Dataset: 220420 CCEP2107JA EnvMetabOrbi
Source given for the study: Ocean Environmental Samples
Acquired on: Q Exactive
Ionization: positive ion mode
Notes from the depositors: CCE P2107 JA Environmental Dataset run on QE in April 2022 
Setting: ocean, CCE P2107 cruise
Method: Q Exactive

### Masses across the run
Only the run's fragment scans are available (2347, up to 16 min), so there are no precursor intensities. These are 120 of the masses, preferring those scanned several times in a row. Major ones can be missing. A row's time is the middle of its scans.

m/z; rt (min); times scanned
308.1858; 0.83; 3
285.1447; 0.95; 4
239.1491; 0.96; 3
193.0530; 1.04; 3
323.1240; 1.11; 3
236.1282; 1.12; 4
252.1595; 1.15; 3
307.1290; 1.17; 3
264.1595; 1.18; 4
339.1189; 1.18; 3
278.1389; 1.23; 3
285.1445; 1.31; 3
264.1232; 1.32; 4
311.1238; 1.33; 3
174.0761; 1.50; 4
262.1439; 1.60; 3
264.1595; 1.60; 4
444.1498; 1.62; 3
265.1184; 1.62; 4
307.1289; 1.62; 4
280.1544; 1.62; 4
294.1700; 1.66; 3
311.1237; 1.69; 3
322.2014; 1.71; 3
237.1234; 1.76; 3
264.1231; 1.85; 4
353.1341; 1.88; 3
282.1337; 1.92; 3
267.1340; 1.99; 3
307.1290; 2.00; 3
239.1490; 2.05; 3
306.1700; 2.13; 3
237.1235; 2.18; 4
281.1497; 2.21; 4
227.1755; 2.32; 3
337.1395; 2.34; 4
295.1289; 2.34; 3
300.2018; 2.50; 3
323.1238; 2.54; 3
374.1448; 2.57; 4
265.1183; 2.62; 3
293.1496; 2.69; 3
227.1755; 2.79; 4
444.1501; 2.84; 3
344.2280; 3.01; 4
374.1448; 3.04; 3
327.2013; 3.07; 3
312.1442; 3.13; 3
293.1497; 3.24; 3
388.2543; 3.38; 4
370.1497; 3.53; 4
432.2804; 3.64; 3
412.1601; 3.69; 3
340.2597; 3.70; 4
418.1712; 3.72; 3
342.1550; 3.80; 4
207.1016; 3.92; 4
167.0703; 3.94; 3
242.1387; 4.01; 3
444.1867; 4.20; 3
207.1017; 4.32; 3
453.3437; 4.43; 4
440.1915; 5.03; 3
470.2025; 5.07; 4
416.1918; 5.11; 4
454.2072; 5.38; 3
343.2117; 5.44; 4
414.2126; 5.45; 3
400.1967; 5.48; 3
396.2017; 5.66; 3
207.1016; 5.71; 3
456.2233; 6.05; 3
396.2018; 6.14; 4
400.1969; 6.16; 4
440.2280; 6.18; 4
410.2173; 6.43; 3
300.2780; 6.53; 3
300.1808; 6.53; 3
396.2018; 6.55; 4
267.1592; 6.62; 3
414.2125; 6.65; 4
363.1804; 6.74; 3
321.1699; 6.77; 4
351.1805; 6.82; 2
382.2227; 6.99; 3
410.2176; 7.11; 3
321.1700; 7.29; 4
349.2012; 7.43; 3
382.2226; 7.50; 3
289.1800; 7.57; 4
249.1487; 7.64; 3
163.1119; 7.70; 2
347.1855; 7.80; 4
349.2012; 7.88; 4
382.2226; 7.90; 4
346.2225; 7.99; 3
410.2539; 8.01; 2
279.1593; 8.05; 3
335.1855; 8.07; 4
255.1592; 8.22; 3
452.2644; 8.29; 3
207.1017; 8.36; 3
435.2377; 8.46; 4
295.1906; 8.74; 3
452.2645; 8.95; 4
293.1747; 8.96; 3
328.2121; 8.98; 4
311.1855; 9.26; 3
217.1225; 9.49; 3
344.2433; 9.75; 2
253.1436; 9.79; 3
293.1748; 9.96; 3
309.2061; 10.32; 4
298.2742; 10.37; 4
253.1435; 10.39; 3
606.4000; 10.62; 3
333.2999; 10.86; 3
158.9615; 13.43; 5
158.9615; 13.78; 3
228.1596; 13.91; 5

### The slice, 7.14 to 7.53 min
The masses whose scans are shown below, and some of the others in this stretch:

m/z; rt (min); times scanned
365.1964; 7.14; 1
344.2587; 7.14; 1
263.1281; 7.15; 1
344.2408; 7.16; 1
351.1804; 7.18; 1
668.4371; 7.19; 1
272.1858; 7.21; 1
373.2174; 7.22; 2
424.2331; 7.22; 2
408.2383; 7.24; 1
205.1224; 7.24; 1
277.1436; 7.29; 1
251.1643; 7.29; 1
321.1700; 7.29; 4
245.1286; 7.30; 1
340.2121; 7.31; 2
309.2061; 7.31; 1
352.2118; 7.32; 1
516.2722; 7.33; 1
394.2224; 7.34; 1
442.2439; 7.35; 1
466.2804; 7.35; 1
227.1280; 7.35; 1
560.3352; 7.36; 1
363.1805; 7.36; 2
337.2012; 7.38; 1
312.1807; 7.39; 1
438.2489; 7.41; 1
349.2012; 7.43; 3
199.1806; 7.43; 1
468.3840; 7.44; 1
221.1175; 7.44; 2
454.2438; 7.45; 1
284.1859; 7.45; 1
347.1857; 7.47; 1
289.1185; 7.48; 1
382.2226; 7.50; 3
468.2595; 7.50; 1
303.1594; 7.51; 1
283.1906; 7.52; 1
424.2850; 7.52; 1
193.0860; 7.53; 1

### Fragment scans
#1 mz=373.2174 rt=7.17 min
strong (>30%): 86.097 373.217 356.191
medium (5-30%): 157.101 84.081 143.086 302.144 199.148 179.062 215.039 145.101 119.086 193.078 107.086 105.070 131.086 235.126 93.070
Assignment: Mass differences fit NH3 to 356.191. Small ions: 157.101 C12H13+, 145.101 C11H13+, 143.086 C11H11+, 131.086 C10H11+, 119.086 C9H11+, 107.086 C8H11+, 105.070 C8H9+, 93.070 C7H9+, 86.097 C5H12N+, 84.081 C5H10N+.

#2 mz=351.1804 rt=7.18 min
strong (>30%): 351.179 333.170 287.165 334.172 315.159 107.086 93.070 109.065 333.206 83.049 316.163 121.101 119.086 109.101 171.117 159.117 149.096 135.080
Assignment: Likely formula C19H26O6 ([M+H]+, ion C19H27O6+). (p = 0.87).
Peak assignments:
m/z 83.049 C5H7O+
m/z 93.070 C7H9+
m/z 107.086 C8H11+
m/z 109.065 C7H9O+
m/z 109.101 C8H13+
m/z 119.086 C9H11+
m/z 121.101 C9H13+
m/z 135.080 C9H11O+
m/z 149.096 C10H13O+
m/z 159.117 C12H15+
m/z 171.117 C13H15+
m/z 287.165 C18H23O3+
m/z 315.159 C19H23O4+
m/z 333.170 C19H25O5+
m/z 351.179 precursor

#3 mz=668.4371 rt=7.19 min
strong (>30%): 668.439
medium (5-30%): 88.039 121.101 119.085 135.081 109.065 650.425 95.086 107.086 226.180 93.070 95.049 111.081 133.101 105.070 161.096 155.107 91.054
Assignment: The ion is C36H62NO10+. (p = 1.00).
Peak assignments:
m/z 88.039 C3H6NO2+
m/z 91.054 C7H7+
m/z 93.070 C7H9+
m/z 95.049 C6H7O+
m/z 95.086 C7H11+
m/z 105.070 C8H9+
m/z 107.086 C8H11+
m/z 109.065 C7H9O+
m/z 111.081 C7H11O+
m/z 119.085 C9H11+
m/z 121.101 C9H13+
m/z 133.101 C10H13+
m/z 135.081 C9H11O+
m/z 155.107 C9H15O2+
m/z 161.096 C11H13O+
m/z 226.180 C13H24NO2+
m/z 668.439 precursor

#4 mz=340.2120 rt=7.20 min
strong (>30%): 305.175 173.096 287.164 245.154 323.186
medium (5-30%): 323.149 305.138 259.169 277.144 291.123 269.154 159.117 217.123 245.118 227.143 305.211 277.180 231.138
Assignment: Likely formula C18H26O5 ([M+NH4]+, ion C18H30NO5+). (p = 0.98).
Peak assignments:
m/z 159.117 C12H15+
m/z 173.096 C12H13O+
m/z 227.143 C16H19O+
m/z 231.138 C15H19O2+
m/z 245.118 C15H17O3+
m/z 245.154 C16H21O2+
m/z 259.169 C17H23O2+
m/z 269.154 C18H21O2+
m/z 277.144 C16H21O4+
m/z 277.180 C17H25O3+
m/z 287.164 C18H23O3+
m/z 305.175 C18H25O4+
m/z 323.186 C18H27O5+

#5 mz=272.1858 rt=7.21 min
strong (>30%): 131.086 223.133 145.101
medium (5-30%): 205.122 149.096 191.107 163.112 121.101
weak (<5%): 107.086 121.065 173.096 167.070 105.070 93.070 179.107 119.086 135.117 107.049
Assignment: Likely formula C14H22O4 ([M+NH4]+, ion C14H26NO4+). (p = 0.99).
Candidates for C14H22O4 [M+NH4]+, with the chance of each:
10% COC(=O)CC1CCC(=O)C1CC=CC(C)OC
90% other
Peak assignments:
m/z 107.086 C8H11+
m/z 121.065 C8H9O+
m/z 121.101 C9H13+
m/z 131.086 C10H11+
m/z 145.101 C11H13+
m/z 149.096 C10H13O+
m/z 163.112 C11H15O+
m/z 191.107 C12H15O2+
m/z 205.122 C13H17O2+
m/z 223.133 C13H19O3+

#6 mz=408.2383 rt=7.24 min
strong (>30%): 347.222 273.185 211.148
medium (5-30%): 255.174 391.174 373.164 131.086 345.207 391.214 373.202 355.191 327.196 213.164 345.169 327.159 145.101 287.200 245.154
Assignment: Likely formula C22H30O6 ([M+NH4]+, ion C22H34NO6+). (p = 0.98).
Peak assignments:
m/z 131.086 C10H11+
m/z 145.101 C11H13+
m/z 211.148 C16H19+
m/z 213.164 C16H21+
m/z 245.154 C16H21O2+
m/z 255.174 C18H23O+
m/z 273.185 C18H25O2+
m/z 287.200 C19H27O2+
m/z 327.159 C20H23O4+
m/z 327.196 C21H27O3+
m/z 345.207 C21H29O4+
m/z 347.222 C21H31O4+
m/z 355.191 C22H27O4+
m/z 373.202 C22H29O5+

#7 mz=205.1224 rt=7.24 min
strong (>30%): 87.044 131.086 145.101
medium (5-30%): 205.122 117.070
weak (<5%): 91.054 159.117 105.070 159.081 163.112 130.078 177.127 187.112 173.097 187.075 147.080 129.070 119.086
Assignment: The ion is C13H17O2+. (p = 1.00).
Peak assignments:
m/z 87.044 C4H7O2+
m/z 117.070 C9H9+
m/z 131.086 C10H11+
m/z 145.101 C11H13+
m/z 205.122 precursor

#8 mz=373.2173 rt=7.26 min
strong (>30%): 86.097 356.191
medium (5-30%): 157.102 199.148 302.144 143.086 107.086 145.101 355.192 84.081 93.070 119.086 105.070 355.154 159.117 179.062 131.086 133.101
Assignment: Mass differences fit NH3 to 356.191. Small ions: 159.117 C12H15+, 157.102 C12H13+, 145.101 C11H13+, 143.086 C11H11+, 133.101 C10H13+, 131.086 C10H11+, 119.086 C9H11+, 107.086 C8H11+, 105.070 C8H9+, 93.070 C7H9+, 86.097 C5H12N+, 84.081 C5H10N+.

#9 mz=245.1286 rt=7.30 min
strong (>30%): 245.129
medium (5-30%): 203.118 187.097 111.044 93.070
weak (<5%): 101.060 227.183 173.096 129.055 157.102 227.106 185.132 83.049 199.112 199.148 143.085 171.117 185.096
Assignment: Best ion formula, uncertain: C14H17N2O2+. (p = 0.75).
Peak assignments:
m/z 83.049 C5H7O+
m/z 93.070 C7H9+
m/z 101.060 C5H9O2+
m/z 111.044 C6H7O2+
m/z 143.085 C11H11+
m/z 157.102 C12H13+
m/z 171.117 C13H15+
m/z 173.096 C12H13O+
m/z 185.096 C13H13O+
m/z 203.118 C12H15N2O+
m/z 245.129 precursor

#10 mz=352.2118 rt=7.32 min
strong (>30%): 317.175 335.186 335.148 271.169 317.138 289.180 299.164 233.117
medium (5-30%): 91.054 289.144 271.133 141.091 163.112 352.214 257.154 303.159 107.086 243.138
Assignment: Likely formula C19H26O5 ([M+NH4]+, ion C19H30NO5+). (p = 0.95).
Peak assignments:
m/z 91.054 C7H7+
m/z 107.086 C8H11+
m/z 141.091 C8H13O2+
m/z 163.112 C11H15O+
m/z 233.117 C14H17O3+
m/z 243.138 C16H19O2+
m/z 257.154 C17H21O2+
m/z 271.133 C17H19O3+
m/z 271.169 C18H23O2+
m/z 289.144 C17H21O4+
m/z 289.180 C18H25O3+
m/z 299.164 C19H23O3+
m/z 303.159 C18H23O4+
m/z 317.175 C19H25O4+
m/z 335.186 C19H27O5+
m/z 352.214 precursor

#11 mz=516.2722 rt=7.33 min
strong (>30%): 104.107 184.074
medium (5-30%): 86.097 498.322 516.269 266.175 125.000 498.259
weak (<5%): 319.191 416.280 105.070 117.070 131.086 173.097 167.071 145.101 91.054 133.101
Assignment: Tentatively the lipid LPC 17:5;O (C25H42NO8P, [M+H]+). (p = 0.74).
Peak assignments:
m/z 86.097 C5H12N+
m/z 104.107 C5H14NO+
m/z 125.000 C2H6O4P+
m/z 184.074 C5H15NO4P+
m/z 266.175 C15H24NO3+
m/z 516.269 precursor

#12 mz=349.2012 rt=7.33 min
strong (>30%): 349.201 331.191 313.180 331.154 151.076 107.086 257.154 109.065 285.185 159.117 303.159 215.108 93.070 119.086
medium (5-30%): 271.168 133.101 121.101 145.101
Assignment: Likely formula C20H28O5 ([M+H]+, ion C20H29O5+). (p = 0.87).
Peak assignments:
m/z 93.070 C7H9+
m/z 107.086 C8H11+
m/z 109.065 C7H9O+
m/z 119.086 C9H11+
m/z 121.101 C9H13+
m/z 133.101 C10H13+
m/z 145.101 C11H13+
m/z 151.076 C9H11O2+
m/z 159.117 C12H15+
m/z 215.108 C14H15O2+
m/z 257.154 C17H21O2+
m/z 285.185 C19H25O2+
m/z 303.159 C18H23O4+
m/z 313.180 C20H25O3+
m/z 331.191 C20H27O4+
m/z 349.201 precursor

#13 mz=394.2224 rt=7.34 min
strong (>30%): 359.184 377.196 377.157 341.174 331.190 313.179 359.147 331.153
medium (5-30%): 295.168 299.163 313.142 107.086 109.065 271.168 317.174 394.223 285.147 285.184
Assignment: Likely formula C21H28O6 ([M+NH4]+, ion C21H32NO6+).

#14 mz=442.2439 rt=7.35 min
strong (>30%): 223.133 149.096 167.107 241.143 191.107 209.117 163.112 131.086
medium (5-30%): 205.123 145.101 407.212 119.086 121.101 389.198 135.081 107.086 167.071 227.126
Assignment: Likely formula C22H32O8 ([M+NH4]+, ion C22H36NO8+). (p = 0.97).
Peak assignments:
m/z 107.086 C8H11+
m/z 119.086 C9H11+
m/z 121.101 C9H13+
m/z 131.086 C10H11+
m/z 135.081 C9H11O+
m/z 145.101 C11H13+
m/z 149.096 C10H13O+
m/z 163.112 C11H15O+
m/z 167.071 C9H11O3+
m/z 167.107 C10H15O2+
m/z 191.107 C12H15O2+
m/z 205.123 C13H17O2+
m/z 209.117 C12H17O3+
m/z 223.133 C13H19O3+
m/z 241.143 C13H21O4+

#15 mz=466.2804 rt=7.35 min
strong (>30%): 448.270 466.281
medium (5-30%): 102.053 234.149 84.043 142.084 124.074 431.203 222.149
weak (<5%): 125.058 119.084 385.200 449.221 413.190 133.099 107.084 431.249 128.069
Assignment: The ion is C25H40NO7+. A better scan would help confirm this. (p = 0.95).
Peak assignments:
m/z 222.149 C13H20NO2+
m/z 234.149 C14H20NO2+
m/z 448.270 C25H38NO6+
m/z 466.281 precursor

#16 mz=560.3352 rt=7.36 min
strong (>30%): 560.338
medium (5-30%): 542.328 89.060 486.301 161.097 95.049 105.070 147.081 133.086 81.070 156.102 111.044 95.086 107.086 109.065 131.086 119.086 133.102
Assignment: Best ion formula, uncertain: C28H51NO8P+. The call may need more than this one scan. (p = 0.76).
Peak assignments:
m/z 81.070 C6H9+
m/z 95.049 C6H7O+
m/z 95.086 C7H11+
m/z 105.070 C8H9+
m/z 107.086 C8H11+
m/z 109.065 C7H9O+
m/z 111.044 C6H7O2+
m/z 119.086 C9H11+
m/z 131.086 C10H11+
m/z 133.102 C10H13+
m/z 147.081 C10H11O+
m/z 156.102 C8H14NO2+
m/z 161.097 C11H13O+
m/z 560.338 precursor

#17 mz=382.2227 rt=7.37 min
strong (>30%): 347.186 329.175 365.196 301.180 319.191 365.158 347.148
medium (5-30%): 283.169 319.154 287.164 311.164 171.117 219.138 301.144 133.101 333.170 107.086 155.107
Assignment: Mass differences fit NH3 to 365.196, H2O + NH3 to 347.186. Tentative formulas, best first: C20H32NO6+ 0.88. If right, neutral C20H28O6, [M+NH4]+. Assuming C20H32NO6+: fragments: 365.196 C20H29O6+, 347.186 C20H27O5+, 333.170 C19H25O5+, 329.175 C20H25O4+, 319.191 C19H27O4+, 319.154 C18H23O5+, 311.164 C20H23O3+, 301.180 C19H25O3+, 301.144 C18H21O4+, 287.164 C18H23O3+, 283.169 C19H23O2+, 219.138 C14H19O2+, 171.117 C13H15+, 155.107 C9H15O2+, 133.101 C10H13+, 107.086 C8H11+.

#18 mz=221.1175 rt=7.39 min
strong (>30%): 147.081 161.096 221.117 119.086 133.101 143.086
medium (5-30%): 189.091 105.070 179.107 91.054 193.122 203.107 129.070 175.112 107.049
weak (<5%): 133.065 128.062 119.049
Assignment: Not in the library, but it fragments like Methyl jasmonate (CCC=CCC1C(=O)CCC1CC(=O)OC) offset by -4.0313 = -H4. Ion C13H17O3+, neutral C13H16O3. The link is tentative.
Peak assignments:
m/z 91.054 C7H7+
m/z 105.070 C8H9+
m/z 119.049 C8H7O+
m/z 119.086 C9H11+
m/z 129.070 C10H9+
m/z 133.101 C10H13+
m/z 143.086 C11H11+
m/z 147.081 C10H11O+
m/z 161.096 C11H13O+
m/z 175.112 C12H15O+
m/z 189.091 C12H13O2+
m/z 193.122 C12H17O2+
m/z 203.107 C13H15O2+
m/z 221.117 precursor

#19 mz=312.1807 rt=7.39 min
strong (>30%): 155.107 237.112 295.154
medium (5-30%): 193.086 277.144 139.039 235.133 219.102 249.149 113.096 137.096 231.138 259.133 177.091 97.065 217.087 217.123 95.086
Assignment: Likely formula C16H22O5 ([M+NH4]+, ion C16H26NO5+). (p = 0.99).
Peak assignments:
m/z 95.086 C7H11+
m/z 97.065 C6H9O+
m/z 113.096 C7H13O+
m/z 137.096 C9H13O+
m/z 139.039 C7H7O3+
m/z 155.107 C9H15O2+
m/z 177.091 C11H13O2+
m/z 193.086 C11H13O3+
m/z 217.087 C13H13O3+
m/z 217.123 C14H17O2+
m/z 219.102 C13H15O3+
m/z 231.138 C15H19O2+
m/z 235.133 C14H19O3+
m/z 237.112 C13H17O4+
m/z 249.149 C15H21O3+
m/z 259.133 C16H19O3+
m/z 277.144 C16H21O4+
m/z 295.154 C16H23O5+

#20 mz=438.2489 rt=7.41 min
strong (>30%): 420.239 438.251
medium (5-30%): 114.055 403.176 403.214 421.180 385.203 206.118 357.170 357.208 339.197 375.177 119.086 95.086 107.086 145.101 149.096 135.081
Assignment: The ion is C23H36NO7+. (p = 0.96).
Peak assignments:
m/z 95.086 C7H11+
m/z 107.086 C8H11+
m/z 119.086 C9H11+
m/z 135.081 C9H11O+
m/z 145.101 C11H13+
m/z 149.096 C10H13O+
m/z 206.118 C12H16NO2+
m/z 357.170 C21H25O5+
m/z 420.239 C23H34NO6+
m/z 438.251 precursor

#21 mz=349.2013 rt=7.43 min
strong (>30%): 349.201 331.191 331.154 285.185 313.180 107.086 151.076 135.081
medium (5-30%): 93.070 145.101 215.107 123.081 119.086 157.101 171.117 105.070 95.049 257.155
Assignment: Likely formula C20H28O5 ([M+H]+, ion C20H29O5+). (p = 0.87).
Peak assignments:
m/z 93.070 C7H9+
m/z 95.049 C6H7O+
m/z 105.070 C8H9+
m/z 107.086 C8H11+
m/z 119.086 C9H11+
m/z 123.081 C8H11O+
m/z 135.081 C9H11O+
m/z 145.101 C11H13+
m/z 151.076 C9H11O2+
m/z 157.101 C12H13+
m/z 171.117 C13H15+
m/z 215.107 C14H15O2+
m/z 285.185 C19H25O2+
m/z 313.180 C20H25O3+
m/z 331.191 C20H27O4+
m/z 349.201 precursor

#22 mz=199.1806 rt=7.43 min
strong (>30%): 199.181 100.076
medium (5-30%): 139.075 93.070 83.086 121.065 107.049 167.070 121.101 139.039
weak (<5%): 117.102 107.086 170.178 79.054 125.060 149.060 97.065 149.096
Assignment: Likely formula C11H22N2O ([M+H]+, ion C11H23N2O+). (p = 0.95).
Peak assignments:
m/z 79.054 C6H7+
m/z 83.086 C6H11+
m/z 93.070 C7H9+
m/z 100.076 C5H10NO+
m/z 107.049 C7H7O+
m/z 107.086 C8H11+
m/z 117.102 C5H13N2O+
m/z 121.101 C9H13+
m/z 199.181 precursor

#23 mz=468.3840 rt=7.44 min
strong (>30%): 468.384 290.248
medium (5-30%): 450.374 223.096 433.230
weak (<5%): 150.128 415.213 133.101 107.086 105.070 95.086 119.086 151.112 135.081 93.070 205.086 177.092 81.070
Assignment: Best ion formula, uncertain: C31H50NO2+. (p = 0.75).
Peak assignments:
m/z 81.070 C6H9+
m/z 93.070 C7H9+
m/z 95.086 C7H11+
m/z 105.070 C8H9+
m/z 107.086 C8H11+
m/z 119.086 C9H11+
m/z 133.101 C10H13+
m/z 135.081 C9H11O+
m/z 150.128 C10H16N+
m/z 151.112 C10H15O+
m/z 177.092 C11H13O2+
m/z 290.248 C19H32NO+
m/z 450.374 C31H48NO+
m/z 468.384 precursor

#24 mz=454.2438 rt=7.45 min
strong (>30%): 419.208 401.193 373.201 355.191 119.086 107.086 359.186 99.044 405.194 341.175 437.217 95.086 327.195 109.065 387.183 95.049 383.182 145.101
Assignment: Likely formula C23H32O8 ([M+NH4]+, ion C23H36NO8+). (p = 0.92).
Peak assignments:
m/z 95.049 C6H7O+
m/z 95.086 C7H11+
m/z 99.044 C5H7O2+
m/z 107.086 C8H11+
m/z 109.065 C7H9O+
m/z 119.086 C9H11+
m/z 145.101 C11H13+
m/z 327.195 C21H27O3+
m/z 341.175 C21H25O4+
m/z 355.191 C22H27O4+
m/z 359.186 C21H27O5+
m/z 373.201 C22H29O5+
m/z 419.208 C23H31O7+
m/z 437.217 C23H33O8+

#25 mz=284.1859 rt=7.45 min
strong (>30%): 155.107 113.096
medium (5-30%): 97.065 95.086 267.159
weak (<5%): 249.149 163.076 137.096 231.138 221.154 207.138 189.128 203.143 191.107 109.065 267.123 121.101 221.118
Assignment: The ion is C15H26NO4+. (p = 1.00).
Peak assignments:
m/z 95.086 C7H11+
m/z 97.065 C6H9O+
m/z 113.096 C7H13O+
m/z 155.107 C9H15O2+
m/z 249.149 C15H21O3+
m/z 267.159 C15H23O4+

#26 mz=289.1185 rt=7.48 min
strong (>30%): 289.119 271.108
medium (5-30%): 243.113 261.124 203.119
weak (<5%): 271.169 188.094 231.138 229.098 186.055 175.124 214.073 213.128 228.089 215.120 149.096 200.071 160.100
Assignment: Likely formula C15H16N2O4 ([M+H]+, ion C15H17N2O4+). (p = 0.98).
Peak assignments:
m/z 149.096 C10H13O+
m/z 175.124 C11H15N2+
m/z 186.055 C11H8NO2+
m/z 188.094 C11H12N2O+•
m/z 200.071 C12H10NO2+
m/z 203.119 C12H15N2O+
m/z 229.098 C13H13N2O2+
m/z 243.113 C14H15N2O2+
m/z 261.124 C14H17N2O3+
m/z 271.108 C15H15N2O3+
m/z 289.119 precursor

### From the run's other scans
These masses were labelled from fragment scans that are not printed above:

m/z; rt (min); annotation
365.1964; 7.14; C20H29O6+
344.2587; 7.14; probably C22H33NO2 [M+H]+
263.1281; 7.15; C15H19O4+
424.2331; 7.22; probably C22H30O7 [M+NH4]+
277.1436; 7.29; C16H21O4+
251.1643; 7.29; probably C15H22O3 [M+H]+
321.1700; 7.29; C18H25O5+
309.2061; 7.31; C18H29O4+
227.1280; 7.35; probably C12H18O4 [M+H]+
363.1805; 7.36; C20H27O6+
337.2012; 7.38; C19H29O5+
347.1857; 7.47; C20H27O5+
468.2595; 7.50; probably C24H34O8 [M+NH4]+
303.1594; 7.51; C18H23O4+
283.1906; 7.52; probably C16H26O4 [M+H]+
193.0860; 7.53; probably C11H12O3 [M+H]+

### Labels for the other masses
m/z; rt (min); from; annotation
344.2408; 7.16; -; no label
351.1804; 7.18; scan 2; probably C19H26O6 [M+H]+
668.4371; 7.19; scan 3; C36H62NO10+
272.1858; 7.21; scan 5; probably C14H22O4 [M+NH4]+
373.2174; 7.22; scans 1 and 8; no label
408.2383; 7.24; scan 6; probably C22H30O6 [M+NH4]+
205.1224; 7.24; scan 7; C13H17O2+
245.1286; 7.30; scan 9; tentatively C14H17N2O2+
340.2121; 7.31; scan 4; probably C18H26O5 [M+NH4]+
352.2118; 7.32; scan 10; probably C19H26O5 [M+NH4]+
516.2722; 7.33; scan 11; tentatively LPC 17:5;O, C25H42NO8P [M+H]+
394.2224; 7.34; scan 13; probably C21H28O6 [M+NH4]+
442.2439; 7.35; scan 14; probably C22H32O8 [M+NH4]+
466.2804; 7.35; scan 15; probably C25H40NO7+
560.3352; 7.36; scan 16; tentatively C28H51NO8P+
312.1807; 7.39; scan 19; probably C16H22O5 [M+NH4]+
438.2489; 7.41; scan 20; C23H36NO7+
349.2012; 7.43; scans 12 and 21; probably C20H28O5 [M+H]+
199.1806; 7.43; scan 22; probably C11H22N2O [M+H]+
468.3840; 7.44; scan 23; tentatively C31H50NO2+
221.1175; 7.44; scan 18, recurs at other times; C13H17O3+ (perhaps background, or a peak's tail)
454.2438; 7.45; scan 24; probably C23H32O8 [M+NH4]+
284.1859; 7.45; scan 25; C15H26NO4+
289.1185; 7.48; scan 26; probably C15H16N2O4 [M+H]+
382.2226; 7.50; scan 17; no label
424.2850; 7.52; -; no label